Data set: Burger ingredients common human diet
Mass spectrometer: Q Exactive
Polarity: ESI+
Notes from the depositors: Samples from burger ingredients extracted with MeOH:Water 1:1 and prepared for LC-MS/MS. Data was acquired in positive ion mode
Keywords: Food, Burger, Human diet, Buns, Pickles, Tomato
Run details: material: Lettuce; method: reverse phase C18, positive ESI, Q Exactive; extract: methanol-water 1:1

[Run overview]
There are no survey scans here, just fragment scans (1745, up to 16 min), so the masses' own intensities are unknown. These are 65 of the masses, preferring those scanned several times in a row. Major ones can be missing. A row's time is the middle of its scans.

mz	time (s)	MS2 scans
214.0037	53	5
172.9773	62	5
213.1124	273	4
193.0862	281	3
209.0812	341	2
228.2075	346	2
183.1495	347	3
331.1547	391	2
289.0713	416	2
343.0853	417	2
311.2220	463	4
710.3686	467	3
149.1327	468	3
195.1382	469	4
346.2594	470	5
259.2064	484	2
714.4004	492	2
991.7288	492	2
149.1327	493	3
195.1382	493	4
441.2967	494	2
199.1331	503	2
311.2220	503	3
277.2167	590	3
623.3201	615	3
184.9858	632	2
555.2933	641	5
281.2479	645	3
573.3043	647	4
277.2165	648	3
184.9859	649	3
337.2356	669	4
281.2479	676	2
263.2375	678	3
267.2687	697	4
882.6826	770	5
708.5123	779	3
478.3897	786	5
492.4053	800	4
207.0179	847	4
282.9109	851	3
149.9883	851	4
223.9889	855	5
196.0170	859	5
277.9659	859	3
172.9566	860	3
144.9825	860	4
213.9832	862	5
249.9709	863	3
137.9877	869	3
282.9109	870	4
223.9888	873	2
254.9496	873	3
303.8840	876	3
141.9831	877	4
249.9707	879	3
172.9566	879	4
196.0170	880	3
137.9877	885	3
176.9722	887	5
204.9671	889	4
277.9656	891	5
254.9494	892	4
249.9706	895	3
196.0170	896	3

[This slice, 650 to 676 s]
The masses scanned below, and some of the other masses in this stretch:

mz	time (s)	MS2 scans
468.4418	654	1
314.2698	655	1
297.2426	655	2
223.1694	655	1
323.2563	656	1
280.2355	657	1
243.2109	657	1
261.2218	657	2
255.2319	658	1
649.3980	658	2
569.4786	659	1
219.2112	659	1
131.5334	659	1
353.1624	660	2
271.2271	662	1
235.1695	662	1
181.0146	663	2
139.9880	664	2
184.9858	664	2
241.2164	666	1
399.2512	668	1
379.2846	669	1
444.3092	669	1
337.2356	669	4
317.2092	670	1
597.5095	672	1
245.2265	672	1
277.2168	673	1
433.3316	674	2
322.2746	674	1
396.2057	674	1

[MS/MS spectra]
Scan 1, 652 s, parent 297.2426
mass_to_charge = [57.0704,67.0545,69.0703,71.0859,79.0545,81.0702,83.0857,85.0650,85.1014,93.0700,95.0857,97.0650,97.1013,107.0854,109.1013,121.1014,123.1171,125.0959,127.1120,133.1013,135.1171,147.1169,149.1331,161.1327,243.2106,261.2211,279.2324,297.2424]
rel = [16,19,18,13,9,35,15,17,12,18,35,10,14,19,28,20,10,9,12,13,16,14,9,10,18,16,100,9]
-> Mass differences fit H2O to 279.2324, 2 H2O to 261.2211, 3 H2O to 243.2106. Fragment formulas: 279.2324 C18H31O2+, 95.0857 C7H11+, 81.0702 C6H9+. Tentatively the lipid FA 18:2;O (C18H32O3, [M+H]+).

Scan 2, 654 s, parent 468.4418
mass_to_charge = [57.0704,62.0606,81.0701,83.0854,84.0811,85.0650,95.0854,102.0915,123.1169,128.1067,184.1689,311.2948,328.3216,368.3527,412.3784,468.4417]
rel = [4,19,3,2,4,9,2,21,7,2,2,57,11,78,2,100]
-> [M+H]+ of C29H57NO3; probably CCCCCCCCCCCCCCCCCC(=O)OCCN1C(C)(C)CC(O)CC1(C)C or a near isomer.

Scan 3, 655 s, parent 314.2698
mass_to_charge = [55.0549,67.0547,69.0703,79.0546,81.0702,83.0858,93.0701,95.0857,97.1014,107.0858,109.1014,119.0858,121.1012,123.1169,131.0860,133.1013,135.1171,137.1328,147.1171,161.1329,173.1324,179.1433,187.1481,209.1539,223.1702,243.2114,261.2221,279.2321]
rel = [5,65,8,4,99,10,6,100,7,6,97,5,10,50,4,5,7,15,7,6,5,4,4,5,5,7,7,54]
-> Mass differences fit H2O + NH3 to 279.2321. Fragment formulas: 109.1014 C8H13+, 95.0857 C7H11+, 81.0702 C6H9+. Tentatively the lipid FA 18:2;O (C18H32O3, [M+NH4]+).

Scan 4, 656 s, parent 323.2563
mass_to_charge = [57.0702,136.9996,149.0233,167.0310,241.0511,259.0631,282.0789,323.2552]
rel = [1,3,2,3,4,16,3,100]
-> Ion formula C18H36NaO3+; adduct and structure open. Another ion of the same compound would help confirm this.

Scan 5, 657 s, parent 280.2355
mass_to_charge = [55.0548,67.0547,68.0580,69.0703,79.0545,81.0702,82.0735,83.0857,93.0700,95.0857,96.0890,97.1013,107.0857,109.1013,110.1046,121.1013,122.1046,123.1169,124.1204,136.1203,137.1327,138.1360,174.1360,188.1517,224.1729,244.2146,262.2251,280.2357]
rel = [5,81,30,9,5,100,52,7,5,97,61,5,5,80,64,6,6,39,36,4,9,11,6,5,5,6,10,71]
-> Ion formula C18H31O2+; adduct and structure open. Class: Fatty Acyls. The selected precursor is its M+1 isotope peak.

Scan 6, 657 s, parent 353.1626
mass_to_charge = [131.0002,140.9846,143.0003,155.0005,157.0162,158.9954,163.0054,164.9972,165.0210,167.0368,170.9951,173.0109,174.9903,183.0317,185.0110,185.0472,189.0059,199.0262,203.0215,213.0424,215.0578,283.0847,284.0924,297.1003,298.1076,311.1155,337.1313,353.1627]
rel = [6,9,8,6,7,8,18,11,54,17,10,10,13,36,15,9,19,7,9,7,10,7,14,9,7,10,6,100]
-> Reads as metal adduct ion.

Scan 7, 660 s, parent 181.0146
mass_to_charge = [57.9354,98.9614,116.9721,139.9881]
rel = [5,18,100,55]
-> Reads as inorganic or metal-containing ion.

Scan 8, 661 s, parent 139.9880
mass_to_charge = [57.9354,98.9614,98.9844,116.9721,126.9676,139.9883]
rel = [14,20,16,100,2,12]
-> Reads as inorganic or metal-containing ion.

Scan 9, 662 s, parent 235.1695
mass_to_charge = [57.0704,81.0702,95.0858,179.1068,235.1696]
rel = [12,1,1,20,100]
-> Mass differences fit C4H8 to 179.1068. Peaks explained: 179.1068 C11H15O2+, 57.0704 C4H9+. Likely 3,5-Ditert-butyl-4-hydroxybenzaldehyde, CC(C)(C)c1cc(C=O)cc(C(C)(C)C)c1O (C15H22O2, [M+H]+).
Chance of each structure for C15H22O2 [M+H]+: 3,5-Ditert-butyl-4-hydroxybenzaldehyde, CC(C)(C)c1cc(C=O)cc(C(C)(C)C)c1O: 0.88 | 3,5-Di-tert-butylsalicylaldehyde, CC(C)(C)c1cc(C=O)c(O)c(C(C)(C)C)c1: 0.06 | other: 0.06

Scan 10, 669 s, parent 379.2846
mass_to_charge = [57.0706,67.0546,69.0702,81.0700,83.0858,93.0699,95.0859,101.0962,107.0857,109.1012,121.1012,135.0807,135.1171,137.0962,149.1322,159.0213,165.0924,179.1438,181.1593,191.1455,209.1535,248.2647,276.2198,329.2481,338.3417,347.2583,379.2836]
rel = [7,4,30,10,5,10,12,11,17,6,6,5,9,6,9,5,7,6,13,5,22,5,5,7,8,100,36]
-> Mass differences fit CH4O to 347.2583. Fragment formulas: 347.2583 C22H35O3+, 209.1535 C13H21O2+, 181.1593 C12H21O+, 107.0857 C8H11+, 95.0859 C7H11+, 69.0702 C5H9+. C23H39O4+; most likely C23H38O4 as [M+H]+. No structure assigned.

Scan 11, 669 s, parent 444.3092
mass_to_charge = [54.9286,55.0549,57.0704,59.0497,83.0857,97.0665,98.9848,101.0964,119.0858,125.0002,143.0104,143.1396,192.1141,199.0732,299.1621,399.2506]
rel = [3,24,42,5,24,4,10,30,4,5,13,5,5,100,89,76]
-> Mass differences fit C2H7N to 399.2506. Assigned product ions: 399.2506 C18H40O7P+, 299.1621 C12H28O6P+, 199.0732 C6H16O5P+, 57.0704 C4H9+. C20H47NO7P+; most likely C20H43O7P as [M+NH4]+. No structure assigned. Class: Organic phosphoric acids and derivatives.

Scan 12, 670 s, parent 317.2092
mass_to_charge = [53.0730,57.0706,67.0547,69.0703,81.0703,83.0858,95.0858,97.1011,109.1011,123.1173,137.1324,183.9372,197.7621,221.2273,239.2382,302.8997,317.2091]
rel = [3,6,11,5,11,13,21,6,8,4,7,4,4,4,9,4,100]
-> Assigned ions: 95.0858 C7H11+, 83.0858 C6H11+, 67.0547 C5H7+. Ion formula probably C18H30NaO3+.

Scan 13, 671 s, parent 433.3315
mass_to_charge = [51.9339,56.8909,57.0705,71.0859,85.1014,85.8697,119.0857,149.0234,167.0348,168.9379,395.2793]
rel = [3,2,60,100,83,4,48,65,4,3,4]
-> Assigned ions: 149.0234 C8H5O3+, 119.0857 C9H11+, 85.1014 C6H13+, 71.0859 C5H11+, 57.0705 C4H9+. C27H45O4+; most likely C27H44O4 as [M+H]+. No structure assigned.
Chance of each structure for C27H44O4 [M+H]+: CC(C)CCCCCCCOC(=O)c1ccccc1C(=O)OCCCCCCC(C)C: 0.14 | 2-O-decyl 1-O-nonyl benzene-1,2-dicarboxylate, CCCCCCCCCCOC(=O)c1ccccc1C(=O)OCCCCCCCCC: 0.09 | other: 0.77

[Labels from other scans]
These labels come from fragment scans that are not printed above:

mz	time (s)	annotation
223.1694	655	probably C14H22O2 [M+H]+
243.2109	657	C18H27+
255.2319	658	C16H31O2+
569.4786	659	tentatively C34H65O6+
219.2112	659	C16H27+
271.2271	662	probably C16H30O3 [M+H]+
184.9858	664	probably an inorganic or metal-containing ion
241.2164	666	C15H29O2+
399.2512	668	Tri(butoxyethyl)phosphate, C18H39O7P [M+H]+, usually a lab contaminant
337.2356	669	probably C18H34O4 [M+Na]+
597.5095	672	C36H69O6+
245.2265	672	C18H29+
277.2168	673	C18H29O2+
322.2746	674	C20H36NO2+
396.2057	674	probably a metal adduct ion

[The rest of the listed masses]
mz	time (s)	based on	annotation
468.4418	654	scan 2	likely CCCCCCCCCCCCCCCCCC(=O)OCCN1C(C)(C)CC(O)CC1(C)C or an isomer, C29H57NO3 [M+H]+, usually a lab contaminant
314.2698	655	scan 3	tentatively FA 18:2;O, C18H32O3 [M+NH4]+
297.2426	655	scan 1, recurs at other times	tentatively FA 18:2;O, C18H32O3 [M+H]+ (perhaps background, or a peak's tail)
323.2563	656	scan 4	probably C18H36NaO3+
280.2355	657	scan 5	perhaps an isotope peak of C18H31O2+
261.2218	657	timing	probably [M+H-2H2O]+ of the molecule that gives 314.2698 (tentatively FA 18:2;O)
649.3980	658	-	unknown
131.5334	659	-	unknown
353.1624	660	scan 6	probably a metal adduct ion
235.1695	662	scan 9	likely 3,5-Ditert-butyl-4-hydroxybenzaldehyde, C15H22O2 [M+H]+, usually a lab contaminant
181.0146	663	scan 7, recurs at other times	probably an inorganic or metal-containing ion (perhaps background, or a peak's tail)
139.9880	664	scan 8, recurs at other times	probably an inorganic or metal-containing ion (perhaps background, or a peak's tail)
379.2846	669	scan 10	probably C23H38O4 [M+H]+
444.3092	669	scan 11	probably C20H43O7P [M+NH4]+
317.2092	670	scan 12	tentatively C18H30NaO3+
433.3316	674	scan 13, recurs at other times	probably C27H44O4 [M+H]+ (perhaps background, or a peak's tail)

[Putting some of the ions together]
- At 655 s, 2 masses probably come from one molecule, tentatively FA 18:2;O (C18H32O3): 314.2698 [M+NH4]+ and 261.2218 [M+H-2H2O]+.